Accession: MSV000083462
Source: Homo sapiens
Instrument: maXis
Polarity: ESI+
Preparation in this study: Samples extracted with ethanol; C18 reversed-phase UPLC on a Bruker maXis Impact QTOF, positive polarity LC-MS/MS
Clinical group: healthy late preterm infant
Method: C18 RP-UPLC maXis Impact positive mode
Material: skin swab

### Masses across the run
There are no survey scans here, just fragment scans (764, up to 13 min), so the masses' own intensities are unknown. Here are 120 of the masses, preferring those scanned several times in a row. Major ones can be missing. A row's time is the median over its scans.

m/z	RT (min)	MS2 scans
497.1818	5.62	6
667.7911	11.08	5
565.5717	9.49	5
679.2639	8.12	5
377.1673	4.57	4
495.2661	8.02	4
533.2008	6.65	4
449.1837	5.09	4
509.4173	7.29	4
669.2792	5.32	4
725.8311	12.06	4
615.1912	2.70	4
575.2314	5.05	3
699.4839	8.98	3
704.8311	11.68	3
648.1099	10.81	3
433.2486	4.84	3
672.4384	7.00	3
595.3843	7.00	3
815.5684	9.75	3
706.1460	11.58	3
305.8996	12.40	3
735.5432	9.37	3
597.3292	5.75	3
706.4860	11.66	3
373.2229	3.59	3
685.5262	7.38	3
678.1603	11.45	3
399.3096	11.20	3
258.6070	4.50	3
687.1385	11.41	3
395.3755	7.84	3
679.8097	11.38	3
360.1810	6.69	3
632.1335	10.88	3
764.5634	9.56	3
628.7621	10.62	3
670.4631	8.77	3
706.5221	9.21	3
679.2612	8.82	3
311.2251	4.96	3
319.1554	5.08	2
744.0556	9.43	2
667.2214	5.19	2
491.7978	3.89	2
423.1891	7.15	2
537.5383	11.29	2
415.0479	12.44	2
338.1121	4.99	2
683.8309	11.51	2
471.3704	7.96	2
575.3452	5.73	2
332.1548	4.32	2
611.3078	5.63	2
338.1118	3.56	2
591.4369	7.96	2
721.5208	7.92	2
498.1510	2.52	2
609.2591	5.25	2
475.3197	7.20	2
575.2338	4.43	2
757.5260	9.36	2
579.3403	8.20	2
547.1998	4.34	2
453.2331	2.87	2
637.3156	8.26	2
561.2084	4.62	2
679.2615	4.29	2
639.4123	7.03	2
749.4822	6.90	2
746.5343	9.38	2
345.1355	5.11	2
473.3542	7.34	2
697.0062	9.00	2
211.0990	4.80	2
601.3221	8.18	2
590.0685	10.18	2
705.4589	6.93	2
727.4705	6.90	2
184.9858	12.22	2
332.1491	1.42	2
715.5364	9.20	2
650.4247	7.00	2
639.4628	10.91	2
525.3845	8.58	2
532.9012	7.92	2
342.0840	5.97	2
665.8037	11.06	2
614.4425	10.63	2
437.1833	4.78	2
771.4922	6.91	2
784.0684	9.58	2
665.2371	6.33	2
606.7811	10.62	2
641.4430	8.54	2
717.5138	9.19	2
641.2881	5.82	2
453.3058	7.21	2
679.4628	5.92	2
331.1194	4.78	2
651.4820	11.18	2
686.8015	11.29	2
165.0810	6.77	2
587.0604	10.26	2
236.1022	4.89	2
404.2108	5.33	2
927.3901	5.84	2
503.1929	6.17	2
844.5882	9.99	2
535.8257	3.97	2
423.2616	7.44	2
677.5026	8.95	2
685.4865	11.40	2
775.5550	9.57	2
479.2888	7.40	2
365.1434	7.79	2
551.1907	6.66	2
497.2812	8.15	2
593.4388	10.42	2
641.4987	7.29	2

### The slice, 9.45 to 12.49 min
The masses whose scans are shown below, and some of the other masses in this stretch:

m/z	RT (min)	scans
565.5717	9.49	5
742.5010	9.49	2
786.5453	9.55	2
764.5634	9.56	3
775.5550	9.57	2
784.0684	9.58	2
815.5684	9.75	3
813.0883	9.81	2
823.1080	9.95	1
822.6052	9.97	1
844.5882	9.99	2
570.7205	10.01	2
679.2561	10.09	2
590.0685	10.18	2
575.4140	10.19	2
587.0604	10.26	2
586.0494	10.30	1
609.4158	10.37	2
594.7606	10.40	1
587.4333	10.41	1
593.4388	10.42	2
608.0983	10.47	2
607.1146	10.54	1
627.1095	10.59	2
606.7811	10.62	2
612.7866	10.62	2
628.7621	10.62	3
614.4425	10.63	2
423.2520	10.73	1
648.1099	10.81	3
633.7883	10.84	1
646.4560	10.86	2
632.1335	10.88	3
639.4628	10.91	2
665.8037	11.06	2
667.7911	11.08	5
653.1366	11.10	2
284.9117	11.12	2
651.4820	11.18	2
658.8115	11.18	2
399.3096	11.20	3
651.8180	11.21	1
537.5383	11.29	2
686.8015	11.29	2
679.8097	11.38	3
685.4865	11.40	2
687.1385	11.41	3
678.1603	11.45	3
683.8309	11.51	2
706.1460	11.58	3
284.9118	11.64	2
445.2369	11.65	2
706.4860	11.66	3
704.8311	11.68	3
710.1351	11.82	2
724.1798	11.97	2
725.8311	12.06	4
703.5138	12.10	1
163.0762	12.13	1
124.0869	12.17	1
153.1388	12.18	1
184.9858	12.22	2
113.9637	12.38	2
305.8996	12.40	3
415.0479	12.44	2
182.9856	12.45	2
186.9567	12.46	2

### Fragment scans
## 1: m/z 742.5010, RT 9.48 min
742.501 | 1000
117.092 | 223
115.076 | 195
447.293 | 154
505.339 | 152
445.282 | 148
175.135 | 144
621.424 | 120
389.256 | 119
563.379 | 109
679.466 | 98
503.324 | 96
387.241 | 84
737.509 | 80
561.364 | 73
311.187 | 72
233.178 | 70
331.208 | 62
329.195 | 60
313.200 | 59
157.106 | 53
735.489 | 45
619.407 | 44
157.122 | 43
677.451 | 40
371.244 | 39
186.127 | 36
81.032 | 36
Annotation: Candidate ion formulas, none certain: C40H73NO9P+ 0.32. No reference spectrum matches.

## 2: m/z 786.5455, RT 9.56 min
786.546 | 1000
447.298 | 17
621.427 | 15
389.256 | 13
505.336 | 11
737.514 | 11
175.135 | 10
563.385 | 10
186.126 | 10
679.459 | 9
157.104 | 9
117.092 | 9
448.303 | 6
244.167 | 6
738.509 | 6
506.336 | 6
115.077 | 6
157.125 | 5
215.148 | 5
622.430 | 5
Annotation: Likely the lipid PC O-36:6 (C44H78NO7P, [M+Na]+). This ion alone may not settle the call.
Annotated peaks:
786.546 C44H78NNaO7P+ (precursor)
447.298 C25H45NaO3P+
117.092 C6H13O2+
115.077 C6H11O2+

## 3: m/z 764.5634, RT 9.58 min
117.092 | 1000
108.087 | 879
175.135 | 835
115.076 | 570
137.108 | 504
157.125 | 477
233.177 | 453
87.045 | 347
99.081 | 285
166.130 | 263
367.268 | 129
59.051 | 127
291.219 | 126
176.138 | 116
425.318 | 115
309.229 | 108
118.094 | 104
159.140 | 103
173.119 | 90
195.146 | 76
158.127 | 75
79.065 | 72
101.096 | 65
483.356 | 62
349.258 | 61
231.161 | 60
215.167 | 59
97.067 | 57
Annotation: Comes out with scan 2, and together they fit one molecule, C44H78NO7P, as [M+Na]+ there and [M+H]+ here. Tentatively the lipid PC O-36:6 (C44H78NO7P, [M+H]+). A better scan would help confirm this.
Annotated peaks:
425.318 C25H46O3P+
233.177 C12H25O4+
231.161 C12H23O4+
173.119 C9H17O3+
117.092 C6H13O2+
115.076 C6H11O2+
101.096 C6H13O+
99.081 C6H11O+
87.045 C4H7O2+
59.051 C3H7O+

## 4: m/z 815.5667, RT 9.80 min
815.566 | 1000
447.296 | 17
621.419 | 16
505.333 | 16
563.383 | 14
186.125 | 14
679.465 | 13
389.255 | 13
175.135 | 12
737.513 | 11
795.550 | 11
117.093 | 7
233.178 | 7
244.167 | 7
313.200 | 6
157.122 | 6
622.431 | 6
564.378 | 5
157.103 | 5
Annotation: Ion formula probably C46H81NaO8P+. This ion alone may not settle the call.
Annotated peaks:
815.566 C46H81NaO8P+ (precursor)
233.178 C12H25O4+
175.135 C9H19O3+
157.122 C9H17O2+
157.103 C12H13+
117.093 C6H13O2+

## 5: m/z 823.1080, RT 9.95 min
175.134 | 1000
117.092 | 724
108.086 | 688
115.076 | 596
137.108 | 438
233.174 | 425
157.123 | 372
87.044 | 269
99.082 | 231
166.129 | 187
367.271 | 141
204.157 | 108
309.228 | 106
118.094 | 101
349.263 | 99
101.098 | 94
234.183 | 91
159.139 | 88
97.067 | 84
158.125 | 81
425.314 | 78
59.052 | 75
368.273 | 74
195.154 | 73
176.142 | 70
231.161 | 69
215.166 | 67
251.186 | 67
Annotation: Small ions: 101.098 C6H13O+, 97.067 C6H9O+, 87.044 C4H7O2+. No confident formula. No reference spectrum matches.

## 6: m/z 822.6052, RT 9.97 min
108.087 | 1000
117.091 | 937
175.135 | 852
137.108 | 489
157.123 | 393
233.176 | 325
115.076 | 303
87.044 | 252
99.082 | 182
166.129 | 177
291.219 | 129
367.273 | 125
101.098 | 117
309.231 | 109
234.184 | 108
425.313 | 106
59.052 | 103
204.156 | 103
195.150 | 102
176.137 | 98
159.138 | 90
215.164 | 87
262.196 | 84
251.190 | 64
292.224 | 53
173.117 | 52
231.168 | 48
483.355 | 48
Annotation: Small ions: 137.108 C8H13N2+, 87.044 C4H7O2+. No confident formula. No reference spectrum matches.

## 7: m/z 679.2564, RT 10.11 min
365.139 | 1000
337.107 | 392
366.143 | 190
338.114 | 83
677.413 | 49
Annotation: Candidate ion formulas, none certain: C33H43O15+ 0.24; C31H44NaO15+ 0.09. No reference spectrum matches.

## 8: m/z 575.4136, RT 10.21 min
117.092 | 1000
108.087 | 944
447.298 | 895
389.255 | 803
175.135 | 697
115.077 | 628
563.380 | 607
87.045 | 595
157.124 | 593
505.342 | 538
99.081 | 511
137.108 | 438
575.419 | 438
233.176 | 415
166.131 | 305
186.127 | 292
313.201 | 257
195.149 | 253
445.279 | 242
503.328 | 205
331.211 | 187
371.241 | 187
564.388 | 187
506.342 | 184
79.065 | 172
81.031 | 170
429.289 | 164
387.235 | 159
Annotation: Small ions: 157.124 C9H17O2+, 87.045 C4H7O2+. No confident formula. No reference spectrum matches.

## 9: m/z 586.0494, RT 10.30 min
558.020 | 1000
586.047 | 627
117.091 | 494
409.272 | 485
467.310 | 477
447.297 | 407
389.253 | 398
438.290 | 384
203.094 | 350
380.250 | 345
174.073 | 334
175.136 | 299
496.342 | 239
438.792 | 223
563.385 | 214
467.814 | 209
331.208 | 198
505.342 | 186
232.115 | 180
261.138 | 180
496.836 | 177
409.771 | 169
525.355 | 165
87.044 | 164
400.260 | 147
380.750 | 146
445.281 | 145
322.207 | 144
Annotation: Neutral losses: C2H4 to 558.020. Small ions: 87.044 C4H7O2+. No confident formula. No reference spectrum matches.

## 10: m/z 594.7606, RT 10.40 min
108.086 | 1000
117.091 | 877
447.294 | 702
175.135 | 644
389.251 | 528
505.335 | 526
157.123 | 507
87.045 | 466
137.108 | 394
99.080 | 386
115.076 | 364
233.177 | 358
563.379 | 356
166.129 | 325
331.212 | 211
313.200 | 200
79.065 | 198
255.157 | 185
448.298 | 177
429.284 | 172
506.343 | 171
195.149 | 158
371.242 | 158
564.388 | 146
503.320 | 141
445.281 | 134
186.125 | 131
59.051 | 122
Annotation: Small ions: 87.045 C4H7O2+, 59.051 C3H7O+. No confident formula. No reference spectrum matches.

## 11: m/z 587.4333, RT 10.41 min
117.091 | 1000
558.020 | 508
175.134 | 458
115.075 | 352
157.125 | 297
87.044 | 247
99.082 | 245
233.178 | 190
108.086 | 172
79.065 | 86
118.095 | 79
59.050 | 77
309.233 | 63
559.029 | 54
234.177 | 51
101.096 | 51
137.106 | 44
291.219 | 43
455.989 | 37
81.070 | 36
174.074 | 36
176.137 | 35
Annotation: Small ions: 87.044 C4H7O2+, 59.050 C3H7O+. No confident formula. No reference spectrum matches.

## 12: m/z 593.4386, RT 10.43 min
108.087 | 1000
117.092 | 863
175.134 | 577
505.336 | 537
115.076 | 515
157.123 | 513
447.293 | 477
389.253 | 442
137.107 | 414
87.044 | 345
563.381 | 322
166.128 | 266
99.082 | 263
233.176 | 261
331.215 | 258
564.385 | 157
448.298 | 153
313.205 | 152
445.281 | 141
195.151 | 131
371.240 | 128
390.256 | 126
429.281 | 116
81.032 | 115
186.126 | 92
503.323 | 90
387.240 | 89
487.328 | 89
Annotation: Small ions: 87.044 C4H7O2+. No confident formula. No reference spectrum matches.

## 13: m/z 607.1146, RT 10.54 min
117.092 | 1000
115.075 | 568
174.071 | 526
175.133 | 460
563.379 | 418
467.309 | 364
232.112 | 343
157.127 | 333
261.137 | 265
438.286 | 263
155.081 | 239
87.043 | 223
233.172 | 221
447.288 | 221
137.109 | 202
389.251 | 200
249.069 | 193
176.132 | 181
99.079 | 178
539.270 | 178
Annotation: Small ions: 137.109 C8H13N2+, 87.043 C4H7O2+. No confident formula. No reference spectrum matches.

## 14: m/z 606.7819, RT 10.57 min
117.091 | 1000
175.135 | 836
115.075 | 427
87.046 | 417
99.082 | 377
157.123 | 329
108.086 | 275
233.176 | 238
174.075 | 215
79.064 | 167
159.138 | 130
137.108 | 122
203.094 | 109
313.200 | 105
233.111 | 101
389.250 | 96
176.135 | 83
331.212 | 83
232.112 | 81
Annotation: Small ions: 99.082 C6H11O+, 87.046 C4H7O2+. No confident formula. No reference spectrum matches.

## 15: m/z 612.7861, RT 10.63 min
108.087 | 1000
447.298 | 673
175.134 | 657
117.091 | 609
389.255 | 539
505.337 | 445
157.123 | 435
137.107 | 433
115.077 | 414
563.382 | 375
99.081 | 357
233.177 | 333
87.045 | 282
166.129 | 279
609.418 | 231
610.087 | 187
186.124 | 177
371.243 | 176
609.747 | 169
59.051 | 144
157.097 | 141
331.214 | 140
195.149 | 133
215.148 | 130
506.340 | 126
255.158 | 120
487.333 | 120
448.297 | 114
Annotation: Small ions: 87.045 C4H7O2+, 59.051 C3H7O+. No confident formula. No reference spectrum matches.

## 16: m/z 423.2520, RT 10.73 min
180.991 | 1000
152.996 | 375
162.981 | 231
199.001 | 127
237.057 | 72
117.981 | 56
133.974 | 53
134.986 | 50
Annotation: [M+H]+ of C20H39O7P; best candidate, uncertain: dibutyl 2-dibutoxyphosphorylbutanedioate, CCCCOC(=O)CC(C(=O)OCCCC)P(=O)(OCCCC)OCCCC. A better scan would help confirm this.
Candidates for C20H39O7P [M+H]+, with the chance of each:
0.58 dibutyl 2-dibutoxyphosphorylbutanedioate, CCCCOC(=O)CC(C(=O)OCCCC)P(=O)(OCCCC)OCCCC
0.42 not listed
Annotated peaks:
180.991 C4H6O6P+
162.981 C4H4O5P+
152.996 C3H6O5P+
134.986 C3H4O4P+

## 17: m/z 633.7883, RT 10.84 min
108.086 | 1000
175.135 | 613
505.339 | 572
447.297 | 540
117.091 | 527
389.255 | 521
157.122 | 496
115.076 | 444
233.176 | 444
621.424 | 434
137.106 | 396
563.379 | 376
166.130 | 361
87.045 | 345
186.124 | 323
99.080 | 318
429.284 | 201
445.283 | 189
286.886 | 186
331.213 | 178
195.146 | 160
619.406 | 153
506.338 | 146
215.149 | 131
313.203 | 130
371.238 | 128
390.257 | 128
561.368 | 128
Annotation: Small ions: 87.045 C4H7O2+. No confident formula. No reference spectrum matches.

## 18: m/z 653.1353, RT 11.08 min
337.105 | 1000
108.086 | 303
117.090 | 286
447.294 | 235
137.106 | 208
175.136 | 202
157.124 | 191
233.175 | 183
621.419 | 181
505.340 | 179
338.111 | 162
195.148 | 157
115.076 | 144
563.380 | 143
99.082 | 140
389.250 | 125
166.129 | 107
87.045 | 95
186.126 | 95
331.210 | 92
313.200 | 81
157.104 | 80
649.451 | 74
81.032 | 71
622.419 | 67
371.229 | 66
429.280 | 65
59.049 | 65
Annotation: Small ions: 157.124 C9H17O2+, 87.045 C4H7O2+, 59.049 C3H7O+. No confident formula. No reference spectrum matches.

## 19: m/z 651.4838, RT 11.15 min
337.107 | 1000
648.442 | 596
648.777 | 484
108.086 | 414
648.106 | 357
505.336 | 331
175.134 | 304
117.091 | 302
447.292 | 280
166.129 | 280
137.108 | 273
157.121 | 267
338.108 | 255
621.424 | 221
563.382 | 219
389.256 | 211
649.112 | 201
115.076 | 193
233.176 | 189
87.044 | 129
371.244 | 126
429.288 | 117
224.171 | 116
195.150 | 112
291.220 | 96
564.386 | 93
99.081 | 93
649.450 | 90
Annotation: Small ions: 137.108 C8H13N2+, 87.044 C4H7O2+. No confident formula. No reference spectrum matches.

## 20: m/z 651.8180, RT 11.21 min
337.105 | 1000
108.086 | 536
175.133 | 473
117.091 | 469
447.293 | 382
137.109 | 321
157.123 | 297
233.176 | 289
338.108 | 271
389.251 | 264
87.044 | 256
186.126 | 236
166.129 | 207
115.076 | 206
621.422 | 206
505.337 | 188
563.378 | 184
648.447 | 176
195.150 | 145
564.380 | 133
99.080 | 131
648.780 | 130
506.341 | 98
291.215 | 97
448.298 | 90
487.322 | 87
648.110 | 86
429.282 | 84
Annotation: Small ions: 137.109 C8H13N2+, 87.044 C4H7O2+. No confident formula. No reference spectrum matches.

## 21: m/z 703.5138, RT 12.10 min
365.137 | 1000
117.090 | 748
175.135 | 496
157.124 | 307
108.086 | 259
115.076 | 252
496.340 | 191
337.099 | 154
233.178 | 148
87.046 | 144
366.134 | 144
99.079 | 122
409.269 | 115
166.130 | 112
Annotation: Small ions: 157.124 C9H17O2+, 87.046 C4H7O2+. No confident formula. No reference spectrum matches.

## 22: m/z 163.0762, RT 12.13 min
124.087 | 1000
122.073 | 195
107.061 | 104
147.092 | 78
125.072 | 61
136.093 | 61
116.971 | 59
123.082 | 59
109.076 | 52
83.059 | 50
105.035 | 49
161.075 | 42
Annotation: Ion formula probably C10H11O2+. Much of the strong signal is not assigned to this ion.

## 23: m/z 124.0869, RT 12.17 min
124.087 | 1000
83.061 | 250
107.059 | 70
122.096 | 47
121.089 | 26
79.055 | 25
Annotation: Ion formula C6H10N3+; adduct and structure open.
Annotated peaks:
124.087 C6H10N3+ (precursor)
83.061 C4H7N2+ (loss of C2H3N)

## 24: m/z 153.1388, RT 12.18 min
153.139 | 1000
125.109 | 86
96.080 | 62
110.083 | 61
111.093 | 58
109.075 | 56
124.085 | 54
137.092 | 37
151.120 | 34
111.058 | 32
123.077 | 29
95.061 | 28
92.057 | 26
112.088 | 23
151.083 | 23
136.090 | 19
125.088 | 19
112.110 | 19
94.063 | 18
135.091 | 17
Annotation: Ion formula C9H17N2+; adduct and structure open.
Annotated peaks:
153.139 C9H17N2+ (precursor)
125.109 C7H13N2+ (loss of C2H4)
112.110 C7H14N+ (loss of C2H3N)
111.093 C6H11N2+ (loss of C3H6)
109.075 C6H9N2+ (loss of C3H8)
96.080 C6H10N+ (loss of C3H7N)
95.061 C5H7N2+ (loss of C4H10)

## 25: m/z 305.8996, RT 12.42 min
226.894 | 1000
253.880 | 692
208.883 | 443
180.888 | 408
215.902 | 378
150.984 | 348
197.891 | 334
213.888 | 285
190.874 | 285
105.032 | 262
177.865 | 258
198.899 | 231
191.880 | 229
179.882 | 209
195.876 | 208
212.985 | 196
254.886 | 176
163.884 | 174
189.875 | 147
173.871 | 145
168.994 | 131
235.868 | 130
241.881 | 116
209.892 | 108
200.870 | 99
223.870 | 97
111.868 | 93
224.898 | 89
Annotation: Reads as inorganic or metal-containing ion.

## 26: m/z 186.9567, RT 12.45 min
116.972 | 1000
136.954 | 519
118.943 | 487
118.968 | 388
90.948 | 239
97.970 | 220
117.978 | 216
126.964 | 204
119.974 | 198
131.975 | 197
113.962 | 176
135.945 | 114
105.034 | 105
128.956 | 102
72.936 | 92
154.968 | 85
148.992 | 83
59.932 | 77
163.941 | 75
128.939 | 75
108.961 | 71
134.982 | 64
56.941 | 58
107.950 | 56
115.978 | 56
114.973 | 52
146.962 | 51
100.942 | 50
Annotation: Reads as inorganic or metal-containing ion.

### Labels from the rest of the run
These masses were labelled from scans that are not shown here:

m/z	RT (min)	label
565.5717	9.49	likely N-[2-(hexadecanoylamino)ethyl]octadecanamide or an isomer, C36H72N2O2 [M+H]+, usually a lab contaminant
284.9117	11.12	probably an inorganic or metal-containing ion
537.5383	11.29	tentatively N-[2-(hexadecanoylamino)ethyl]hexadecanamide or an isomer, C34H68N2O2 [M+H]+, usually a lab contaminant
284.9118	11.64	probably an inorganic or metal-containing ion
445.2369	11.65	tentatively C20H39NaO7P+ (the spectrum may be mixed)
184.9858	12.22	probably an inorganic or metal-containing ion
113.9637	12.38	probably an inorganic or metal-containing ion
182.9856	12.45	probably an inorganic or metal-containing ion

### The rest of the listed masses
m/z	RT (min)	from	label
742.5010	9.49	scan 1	unlabelled
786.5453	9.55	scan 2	likely PC O-36:6, C44H78NO7P [M+Na]+
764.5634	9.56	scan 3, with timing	probably [M+H]+ of the molecule that gives 786.5453 (likely PC O-36:6)
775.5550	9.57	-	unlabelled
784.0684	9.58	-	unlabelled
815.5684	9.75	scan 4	tentatively C46H81NaO8P+
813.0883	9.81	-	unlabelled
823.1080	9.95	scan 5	unlabelled
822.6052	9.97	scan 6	unlabelled
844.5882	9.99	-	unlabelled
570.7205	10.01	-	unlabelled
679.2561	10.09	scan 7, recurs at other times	unlabelled (perhaps background, or a peak's tail)
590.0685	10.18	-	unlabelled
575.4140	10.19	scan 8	unlabelled
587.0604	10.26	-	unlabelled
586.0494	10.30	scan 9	unlabelled
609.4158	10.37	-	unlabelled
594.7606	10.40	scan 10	unlabelled
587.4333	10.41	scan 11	unlabelled
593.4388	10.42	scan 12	unlabelled
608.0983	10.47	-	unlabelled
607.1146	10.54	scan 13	unlabelled
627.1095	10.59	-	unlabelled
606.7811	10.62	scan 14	unlabelled
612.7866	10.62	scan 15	unlabelled
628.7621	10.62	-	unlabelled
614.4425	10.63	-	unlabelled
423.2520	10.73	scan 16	tentatively dibutyl 2-dibutoxyphosphorylbutanedioate, C20H39O7P [M+H]+, usually a lab contaminant
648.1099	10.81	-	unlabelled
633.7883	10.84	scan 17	unlabelled
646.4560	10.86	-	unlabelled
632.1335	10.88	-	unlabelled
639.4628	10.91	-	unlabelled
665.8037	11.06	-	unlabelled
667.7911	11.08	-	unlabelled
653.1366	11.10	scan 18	unlabelled
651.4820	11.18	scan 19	unlabelled
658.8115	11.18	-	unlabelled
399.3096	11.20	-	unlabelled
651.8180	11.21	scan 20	unlabelled
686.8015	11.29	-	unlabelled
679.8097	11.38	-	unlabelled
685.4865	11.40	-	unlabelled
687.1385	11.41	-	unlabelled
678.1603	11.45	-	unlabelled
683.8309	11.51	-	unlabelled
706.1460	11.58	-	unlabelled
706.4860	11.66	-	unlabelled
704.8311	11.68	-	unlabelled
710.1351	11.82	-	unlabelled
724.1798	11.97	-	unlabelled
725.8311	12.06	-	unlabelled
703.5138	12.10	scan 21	unlabelled
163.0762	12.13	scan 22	tentatively C10H11O2+ (the spectrum may be mixed)
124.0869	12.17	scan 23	C6H10N3+
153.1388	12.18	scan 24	C9H17N2+
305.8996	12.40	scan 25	probably an inorganic or metal-containing ion
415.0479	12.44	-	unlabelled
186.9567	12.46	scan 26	probably an inorganic or metal-containing ion

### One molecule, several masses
- At 9.55 min, 2 masses probably come from one molecule, likely PC O-36:6 (C44H78NO7P): 786.5453 [M+Na]+ and 764.5634 [M+H]+.